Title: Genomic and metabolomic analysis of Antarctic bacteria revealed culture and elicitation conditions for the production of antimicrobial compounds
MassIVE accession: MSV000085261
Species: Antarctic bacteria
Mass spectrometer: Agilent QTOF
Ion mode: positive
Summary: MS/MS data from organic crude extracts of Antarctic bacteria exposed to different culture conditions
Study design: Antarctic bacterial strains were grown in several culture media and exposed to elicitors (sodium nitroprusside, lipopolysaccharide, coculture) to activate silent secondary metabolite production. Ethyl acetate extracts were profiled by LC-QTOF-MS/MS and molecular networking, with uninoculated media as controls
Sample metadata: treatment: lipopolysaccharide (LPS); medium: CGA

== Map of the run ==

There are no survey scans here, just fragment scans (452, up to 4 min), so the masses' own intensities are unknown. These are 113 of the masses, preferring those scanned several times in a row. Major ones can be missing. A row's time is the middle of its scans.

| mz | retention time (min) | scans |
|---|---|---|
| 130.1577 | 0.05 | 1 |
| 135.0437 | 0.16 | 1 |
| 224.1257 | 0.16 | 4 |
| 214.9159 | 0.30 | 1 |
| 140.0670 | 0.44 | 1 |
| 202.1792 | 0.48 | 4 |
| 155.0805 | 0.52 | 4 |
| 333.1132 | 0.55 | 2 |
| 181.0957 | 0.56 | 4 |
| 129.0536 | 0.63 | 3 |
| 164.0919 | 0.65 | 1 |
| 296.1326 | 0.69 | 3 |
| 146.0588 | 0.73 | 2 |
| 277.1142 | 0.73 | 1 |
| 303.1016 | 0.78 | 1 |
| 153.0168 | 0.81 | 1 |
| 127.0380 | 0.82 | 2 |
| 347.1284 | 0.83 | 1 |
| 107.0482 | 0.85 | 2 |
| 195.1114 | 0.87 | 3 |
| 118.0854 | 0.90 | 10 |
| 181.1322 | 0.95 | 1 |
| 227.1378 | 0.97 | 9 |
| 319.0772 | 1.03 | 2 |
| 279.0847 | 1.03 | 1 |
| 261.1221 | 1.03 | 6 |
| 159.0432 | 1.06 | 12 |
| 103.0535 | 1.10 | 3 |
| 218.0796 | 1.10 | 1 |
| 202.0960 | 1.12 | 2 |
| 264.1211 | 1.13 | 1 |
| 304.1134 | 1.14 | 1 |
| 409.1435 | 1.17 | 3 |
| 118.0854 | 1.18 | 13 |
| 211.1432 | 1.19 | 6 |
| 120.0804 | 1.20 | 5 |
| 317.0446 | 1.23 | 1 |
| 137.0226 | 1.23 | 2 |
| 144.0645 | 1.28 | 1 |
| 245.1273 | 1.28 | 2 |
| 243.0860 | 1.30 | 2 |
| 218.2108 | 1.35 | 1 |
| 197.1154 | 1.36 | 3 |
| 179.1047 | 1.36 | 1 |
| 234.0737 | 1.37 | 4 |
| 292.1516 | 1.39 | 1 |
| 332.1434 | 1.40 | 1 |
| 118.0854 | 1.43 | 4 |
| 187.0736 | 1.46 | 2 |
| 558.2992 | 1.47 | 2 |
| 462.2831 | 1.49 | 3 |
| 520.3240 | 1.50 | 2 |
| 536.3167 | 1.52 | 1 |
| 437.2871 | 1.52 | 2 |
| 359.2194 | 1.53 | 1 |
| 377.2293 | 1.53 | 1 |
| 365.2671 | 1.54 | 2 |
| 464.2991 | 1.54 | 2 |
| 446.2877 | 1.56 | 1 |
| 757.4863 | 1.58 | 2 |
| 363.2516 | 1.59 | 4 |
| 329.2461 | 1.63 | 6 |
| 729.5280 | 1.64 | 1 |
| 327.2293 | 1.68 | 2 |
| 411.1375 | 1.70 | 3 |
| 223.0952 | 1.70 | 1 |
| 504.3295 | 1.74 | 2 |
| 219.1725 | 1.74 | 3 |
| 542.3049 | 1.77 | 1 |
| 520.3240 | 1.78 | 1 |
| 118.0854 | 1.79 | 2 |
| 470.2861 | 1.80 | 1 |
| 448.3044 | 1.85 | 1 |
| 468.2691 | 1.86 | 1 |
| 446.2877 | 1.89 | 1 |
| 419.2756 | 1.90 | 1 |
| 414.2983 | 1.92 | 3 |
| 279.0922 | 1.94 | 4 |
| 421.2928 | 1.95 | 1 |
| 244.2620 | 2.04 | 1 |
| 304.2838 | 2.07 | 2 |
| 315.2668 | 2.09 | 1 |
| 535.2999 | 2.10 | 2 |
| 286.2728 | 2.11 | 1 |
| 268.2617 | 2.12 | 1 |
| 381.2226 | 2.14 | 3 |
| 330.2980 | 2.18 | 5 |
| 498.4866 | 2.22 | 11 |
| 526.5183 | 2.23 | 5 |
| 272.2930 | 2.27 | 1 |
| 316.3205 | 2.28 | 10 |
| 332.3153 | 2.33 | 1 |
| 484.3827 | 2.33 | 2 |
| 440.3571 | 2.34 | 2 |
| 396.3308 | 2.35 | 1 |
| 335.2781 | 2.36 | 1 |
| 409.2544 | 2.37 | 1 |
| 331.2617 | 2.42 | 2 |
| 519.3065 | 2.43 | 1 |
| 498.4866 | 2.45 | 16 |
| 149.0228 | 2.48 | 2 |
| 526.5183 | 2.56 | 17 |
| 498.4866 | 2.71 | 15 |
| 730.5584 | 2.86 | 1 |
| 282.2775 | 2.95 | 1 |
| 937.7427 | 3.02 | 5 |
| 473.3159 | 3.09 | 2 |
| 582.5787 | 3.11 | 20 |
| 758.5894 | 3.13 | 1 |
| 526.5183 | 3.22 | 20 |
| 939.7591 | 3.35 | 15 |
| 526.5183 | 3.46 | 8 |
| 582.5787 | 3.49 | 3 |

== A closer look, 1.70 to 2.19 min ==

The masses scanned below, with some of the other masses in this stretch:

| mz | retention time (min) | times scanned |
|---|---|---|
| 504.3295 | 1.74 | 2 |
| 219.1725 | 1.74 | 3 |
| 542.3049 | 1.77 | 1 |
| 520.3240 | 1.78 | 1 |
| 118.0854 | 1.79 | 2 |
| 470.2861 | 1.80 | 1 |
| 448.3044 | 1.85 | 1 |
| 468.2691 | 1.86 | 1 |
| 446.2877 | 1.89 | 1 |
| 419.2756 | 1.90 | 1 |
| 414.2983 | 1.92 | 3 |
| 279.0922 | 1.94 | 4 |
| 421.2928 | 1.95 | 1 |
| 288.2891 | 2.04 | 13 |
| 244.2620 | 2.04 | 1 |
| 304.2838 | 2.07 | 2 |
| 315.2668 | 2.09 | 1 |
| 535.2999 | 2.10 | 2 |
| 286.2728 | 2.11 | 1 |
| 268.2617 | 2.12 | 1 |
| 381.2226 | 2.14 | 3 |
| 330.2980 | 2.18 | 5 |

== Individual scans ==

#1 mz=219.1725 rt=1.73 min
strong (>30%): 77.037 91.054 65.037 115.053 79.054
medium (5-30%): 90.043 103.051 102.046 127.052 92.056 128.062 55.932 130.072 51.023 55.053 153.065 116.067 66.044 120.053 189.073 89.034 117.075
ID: Ion formula C15H23O+; adduct and structure open.
Peaks: 51.023 C4H3+; 55.053 C4H7+; 65.037 C5H5+; 77.037 C6H5+; 79.054 C6H7+; 91.054 C7H7+; 115.053 C9H7+

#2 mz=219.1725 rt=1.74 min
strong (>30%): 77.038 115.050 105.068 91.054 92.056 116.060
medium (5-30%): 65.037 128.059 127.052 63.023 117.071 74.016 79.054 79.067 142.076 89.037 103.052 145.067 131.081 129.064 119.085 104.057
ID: Ion formula C15H23O+; adduct and structure open.
Peaks: 63.023 C5H3+; 65.037 C5H5+; 77.038 C6H5+; 79.054 C6H7+; 89.037 C7H5+; 91.054 C7H7+; 103.052 C8H7+; 105.068 C8H9+; 119.085 C9H11+

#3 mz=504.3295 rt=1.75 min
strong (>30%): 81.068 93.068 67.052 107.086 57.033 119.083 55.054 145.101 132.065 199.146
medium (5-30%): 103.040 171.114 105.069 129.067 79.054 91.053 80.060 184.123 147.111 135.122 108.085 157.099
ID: C29H46NO6+; most likely C29H45NO6 as [M+H]+. No structure assigned. This scan alone may not settle the call.
Peaks: 55.054 C4H7+; 57.033 C3H5O+; 79.054 C6H7+; 81.068 C6H9+; 91.053 C7H7+; 93.068 C7H9+; 103.040 C4H7O3+; 105.069 C8H9+; 107.086 C8H11+; 132.065 C5H10NO3+; 145.101 C11H13+; 157.099 C12H13+; 199.146 C15H19+

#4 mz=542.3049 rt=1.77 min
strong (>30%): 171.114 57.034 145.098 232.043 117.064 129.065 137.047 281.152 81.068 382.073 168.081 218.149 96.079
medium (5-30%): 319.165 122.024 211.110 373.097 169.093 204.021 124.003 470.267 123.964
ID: C29H45NNaO7+; most likely C29H45NO7 as [M+Na]+. No structure assigned. This ion alone may not settle the call.
Peaks: 57.034 C3H5O+; 122.024 C6H4NO2+; 168.081 C12H10N+; 218.149 C12H21NNaO+; 319.165 C20H24NaO2+

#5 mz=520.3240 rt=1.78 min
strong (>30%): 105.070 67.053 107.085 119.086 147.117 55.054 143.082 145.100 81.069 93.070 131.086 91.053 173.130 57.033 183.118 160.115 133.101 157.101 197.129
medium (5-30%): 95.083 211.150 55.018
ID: Comes out with scan 4, and together they fit one molecule, C29H45NO7, as [M+Na]+ there and [M+H]+ here. The ion is then C29H46NO7+.
Peaks: 55.018 C3H3O+; 55.054 C4H7+; 57.033 C3H5O+; 67.053 C5H7+; 81.069 C6H9+; 91.053 C7H7+; 93.070 C7H9+; 105.070 C8H9+; 107.085 C8H11+; 119.086 C9H11+; 131.086 C10H11+; 133.101 C10H13+; 145.100 C11H13+; 147.117 C11H15+; 157.101 C12H13+; 173.130 C13H17+; 183.118 C14H15+; 211.150 C16H19+

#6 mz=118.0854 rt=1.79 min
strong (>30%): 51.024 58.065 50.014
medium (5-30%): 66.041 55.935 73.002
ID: Ion formula C5H12NO2+; adduct and structure open.
Peaks: 51.024 C4H3+; 58.065 C3H8N+

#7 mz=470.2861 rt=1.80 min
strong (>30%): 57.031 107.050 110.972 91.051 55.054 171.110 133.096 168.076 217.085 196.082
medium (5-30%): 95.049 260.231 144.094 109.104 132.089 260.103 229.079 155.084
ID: Ion formula C26H41NNaO5+; adduct and structure open. This ion alone may not settle the call.
Peaks: 55.054 C4H7+; 95.049 C6H7O+; 107.050 C7H7O+

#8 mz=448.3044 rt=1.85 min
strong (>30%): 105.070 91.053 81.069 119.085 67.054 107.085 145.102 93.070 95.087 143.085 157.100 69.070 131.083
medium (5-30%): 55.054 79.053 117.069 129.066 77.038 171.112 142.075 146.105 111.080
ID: Ion formula C26H42NO5+; adduct and structure open. Likely class: Steroids and steroid derivatives.
Peaks: 55.054 C4H7+; 67.054 C5H7+; 69.070 C5H9+; 77.038 C6H5+; 79.053 C6H7+; 81.069 C6H9+; 91.053 C7H7+; 93.070 C7H9+; 95.087 C7H11+; 105.070 C8H9+; 107.085 C8H11+; 111.080 C7H11O+; 117.069 C9H9+; 119.085 C9H11+; 143.085 C11H11+; 145.102 C11H13+; 157.100 C12H13+

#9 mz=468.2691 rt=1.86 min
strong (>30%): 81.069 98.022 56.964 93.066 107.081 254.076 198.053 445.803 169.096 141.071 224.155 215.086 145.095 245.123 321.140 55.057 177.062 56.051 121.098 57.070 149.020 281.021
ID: Tentative composition C26H39NNaO5+. This ion alone may not settle the call.
Peaks: 56.051 C3H6N+; 57.070 C4H9+; 149.020 C6H6NaO3+; 254.076 C13H13NNaO3+

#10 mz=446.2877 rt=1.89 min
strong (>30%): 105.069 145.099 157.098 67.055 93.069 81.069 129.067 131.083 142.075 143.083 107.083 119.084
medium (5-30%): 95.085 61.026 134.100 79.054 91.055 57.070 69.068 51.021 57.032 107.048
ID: Tentative composition C26H40NO5+.
Peaks: 51.021 C4H3+; 57.032 C3H5O+; 57.070 C4H9+; 67.055 C5H7+; 79.054 C6H7+; 81.069 C6H9+; 91.055 C7H7+; 93.069 C7H9+; 95.085 C7H11+; 105.069 C8H9+; 107.048 C7H7O+; 119.084 C9H11+; 145.099 C11H13+

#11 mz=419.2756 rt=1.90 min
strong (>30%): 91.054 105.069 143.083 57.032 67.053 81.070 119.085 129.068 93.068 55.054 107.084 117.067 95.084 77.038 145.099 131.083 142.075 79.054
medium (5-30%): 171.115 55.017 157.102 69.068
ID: C25H39O5+; most likely C25H38O5 as [M+H]+. No structure assigned.
Peaks: 55.017 C3H3O+; 55.054 C4H7+; 57.032 C3H5O+; 67.053 C5H7+; 69.068 C5H9+; 77.038 C6H5+; 79.054 C6H7+; 81.070 C6H9+; 91.054 C7H7+; 93.068 C7H9+; 95.084 C7H11+; 105.069 C8H9+; 107.084 C8H11+; 119.085 C9H11+; 129.068 C10H9+; 157.102 C12H13+; 171.115 C13H15+
Candidates, with the chance of each: Simvastatin, CCC(C)(C)C(=O)OC1CC(C)C=C2C=CC(C)C(CCC3CC(O)CC(=O)O3)C21 as [M+H]+ 0.15; 5-Alpha-Pregnane-3-Beta-Ol-Hemisuccinate, CC(=O)C1CCC2C3CCC4CC(OC(=O)CCC(=O)O)CCC4(C)C3CCC12C as [M+H]+ 0.04; Simvastatin acid, CCC(C)(C)C(=O)OC1CC(C)C=C2C=CC(C)C(CCC(O)CC(O)CC(=O)O)C21 as [M+H-H2O]+ 0.03; none of these 0.78

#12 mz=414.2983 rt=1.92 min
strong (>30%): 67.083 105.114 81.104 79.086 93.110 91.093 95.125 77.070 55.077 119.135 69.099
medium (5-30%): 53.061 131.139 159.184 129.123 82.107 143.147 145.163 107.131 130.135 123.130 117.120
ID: Ion formula C26H40NO3+; adduct and structure open. This scan alone may not settle the call. Some main peaks are unassigned, so the spectrum may be mixed.

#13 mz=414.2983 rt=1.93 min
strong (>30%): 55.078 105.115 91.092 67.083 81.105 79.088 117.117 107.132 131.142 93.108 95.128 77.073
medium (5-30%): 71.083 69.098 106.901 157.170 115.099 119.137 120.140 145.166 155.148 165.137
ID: Ion formula C26H40NO3+; adduct and structure open. This scan alone may not settle the call. Some main peaks are unassigned, so the spectrum may be mixed.

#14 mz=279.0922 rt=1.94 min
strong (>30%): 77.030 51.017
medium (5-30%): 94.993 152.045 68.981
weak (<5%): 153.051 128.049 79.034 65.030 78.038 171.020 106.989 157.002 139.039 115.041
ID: Tentative composition C8H15N4O7+. This scan alone may not settle the call. Some main peaks are unassigned, so the spectrum may be mixed.

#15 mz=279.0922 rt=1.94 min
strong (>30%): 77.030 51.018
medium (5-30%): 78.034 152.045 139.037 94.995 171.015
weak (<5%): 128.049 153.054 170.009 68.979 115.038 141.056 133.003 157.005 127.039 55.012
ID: Tentative composition C8H15N4O7+. This scan alone may not settle the call. Some main peaks are unassigned, so the spectrum may be mixed.

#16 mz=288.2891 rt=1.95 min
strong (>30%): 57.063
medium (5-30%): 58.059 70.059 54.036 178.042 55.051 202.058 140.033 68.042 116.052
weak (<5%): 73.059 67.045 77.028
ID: Tentative composition C17H38NO2+. Some main peaks are unassigned, so the spectrum may be mixed.

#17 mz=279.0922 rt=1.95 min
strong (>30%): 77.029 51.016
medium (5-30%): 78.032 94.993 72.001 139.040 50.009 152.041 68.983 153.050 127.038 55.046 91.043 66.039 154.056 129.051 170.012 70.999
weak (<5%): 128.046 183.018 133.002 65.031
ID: Tentative composition C8H15N4O7+. This scan alone may not settle the call. Some main peaks are unassigned, so the spectrum may be mixed.

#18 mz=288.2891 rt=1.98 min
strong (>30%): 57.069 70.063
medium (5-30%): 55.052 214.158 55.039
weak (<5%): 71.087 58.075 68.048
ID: Ion formula C17H38NO2+; adduct and structure open. This scan alone may not settle the call.
Peaks: 57.069 C4H9+; 71.087 C5H11+
Candidates for C17H34O2 [M+NH4]+, with the chance of each: Isopropyl myristate, CCCCCCCCCCCCCC(=O)OC(C)C 0.21; hexyl undecanoate, CCCCCCCCCCC(=O)OCCCCCC 0.07; Ethyl pentadecanoate, CCCCCCCCCCCCCCC(=O)OCC 0.04; 6-methylheptyl nonanoate, CCCCCCCCC(=O)OCCCCCC(C)C 0.03; Nonyl octanoate, CCCCCCCCCOC(=O)CCCCCCC 0.03; none of these 0.62

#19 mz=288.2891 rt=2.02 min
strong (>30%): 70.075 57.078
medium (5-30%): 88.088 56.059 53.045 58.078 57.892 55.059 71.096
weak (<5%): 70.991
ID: Tentative composition C17H38NO2+. This scan alone may not settle the call. Some main peaks are unassigned, so the spectrum may be mixed.

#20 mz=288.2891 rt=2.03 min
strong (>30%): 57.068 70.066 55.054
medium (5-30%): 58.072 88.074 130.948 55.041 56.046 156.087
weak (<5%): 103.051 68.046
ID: Tentative composition C17H38NO2+.
Peaks: 55.054 C4H7+; 57.068 C4H9+

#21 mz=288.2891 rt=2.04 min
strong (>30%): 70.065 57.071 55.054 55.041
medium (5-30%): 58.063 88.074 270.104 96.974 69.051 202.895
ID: Tentative composition C17H38NO2+.
Peaks: 55.054 C4H7+; 57.071 C4H9+; 70.065 C4H8N+; 88.074 C4H10NO+
Candidates for C17H34O2 [M+NH4]+, with the chance of each: Isopropyl myristate, CCCCCCCCCCCCCC(=O)OC(C)C 0.14; Ethyl pentadecanoate, CCCCCCCCCCCCCCC(=O)OCC 0.05; Nonyl octanoate, CCCCCCCCCOC(=O)CCCCCCC 0.04; none of these 0.77

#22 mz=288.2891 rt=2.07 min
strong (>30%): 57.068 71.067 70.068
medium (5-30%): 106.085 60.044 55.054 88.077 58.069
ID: Ion formula C17H38NO2+; adduct and structure open.
Peaks: 55.054 C4H7+; 57.068 C4H9+

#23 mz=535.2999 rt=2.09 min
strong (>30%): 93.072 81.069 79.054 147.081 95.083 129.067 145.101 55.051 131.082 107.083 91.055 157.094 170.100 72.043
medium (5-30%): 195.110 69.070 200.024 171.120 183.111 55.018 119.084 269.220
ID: By mass alone: 145.101 C11H13+, 72.043 C3H6NO+, 69.070 C5H9+, 55.018 C3H3O+.

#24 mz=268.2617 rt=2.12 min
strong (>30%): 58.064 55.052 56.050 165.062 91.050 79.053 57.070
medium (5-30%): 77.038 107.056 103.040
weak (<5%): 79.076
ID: Tentative composition C17H34NO+. This ion alone may not settle the call.
Peaks: 56.050 C3H6N+; 57.070 C4H9+; 58.064 C3H8N+; 77.038 C6H5+; 79.053 C6H7+

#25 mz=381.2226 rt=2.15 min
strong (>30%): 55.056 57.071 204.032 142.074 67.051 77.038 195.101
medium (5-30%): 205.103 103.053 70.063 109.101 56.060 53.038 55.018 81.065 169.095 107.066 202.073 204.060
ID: By mass alone: 109.101 C8H13+, 57.071 C4H9+, 55.056 C4H7+, 55.018 C3H3O+.

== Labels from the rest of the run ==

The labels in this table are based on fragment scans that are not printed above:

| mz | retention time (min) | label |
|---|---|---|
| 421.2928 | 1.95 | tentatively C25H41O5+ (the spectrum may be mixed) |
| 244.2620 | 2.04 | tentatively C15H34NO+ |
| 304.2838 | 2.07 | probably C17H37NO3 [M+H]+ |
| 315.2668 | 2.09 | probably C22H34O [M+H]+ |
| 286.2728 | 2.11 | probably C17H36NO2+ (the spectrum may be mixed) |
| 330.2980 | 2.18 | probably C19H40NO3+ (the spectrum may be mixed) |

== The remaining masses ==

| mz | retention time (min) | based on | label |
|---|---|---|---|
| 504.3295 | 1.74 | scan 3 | probably C29H45NO6 [M+H]+ |
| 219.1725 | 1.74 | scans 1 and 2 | C15H23O+ |
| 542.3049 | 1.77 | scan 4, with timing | probably [M+Na]+ of the molecule that gives 520.3240 (C29H45NO7) |
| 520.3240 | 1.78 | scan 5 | probably C29H45NO7 [M+H]+ |
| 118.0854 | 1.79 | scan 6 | C5H12NO2+ |
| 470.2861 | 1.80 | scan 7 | probably C26H41NNaO5+ |
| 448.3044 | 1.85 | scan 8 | C26H42NO5+ |
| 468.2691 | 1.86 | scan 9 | tentatively C26H39NNaO5+ |
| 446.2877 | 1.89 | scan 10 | tentatively C26H40NO5+ |
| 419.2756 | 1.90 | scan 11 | probably C25H38O5 [M+H]+ |
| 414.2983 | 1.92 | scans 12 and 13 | probably C26H40NO3+ (the spectrum may be mixed) |
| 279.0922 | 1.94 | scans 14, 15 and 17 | tentatively C8H15N4O7+ (the spectrum may be mixed) |
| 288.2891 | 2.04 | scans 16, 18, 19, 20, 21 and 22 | tentatively C17H38NO2+ (the spectrum may be mixed) |
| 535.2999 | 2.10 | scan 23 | unknown |
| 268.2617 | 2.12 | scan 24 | tentatively C17H34NO+ |
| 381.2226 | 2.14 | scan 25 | unknown |

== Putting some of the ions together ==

- At 1.78 min, 2 masses probably come from one molecule, C29H45NO7: 520.3240 [M+H]+ and 542.3049 [M+Na]+.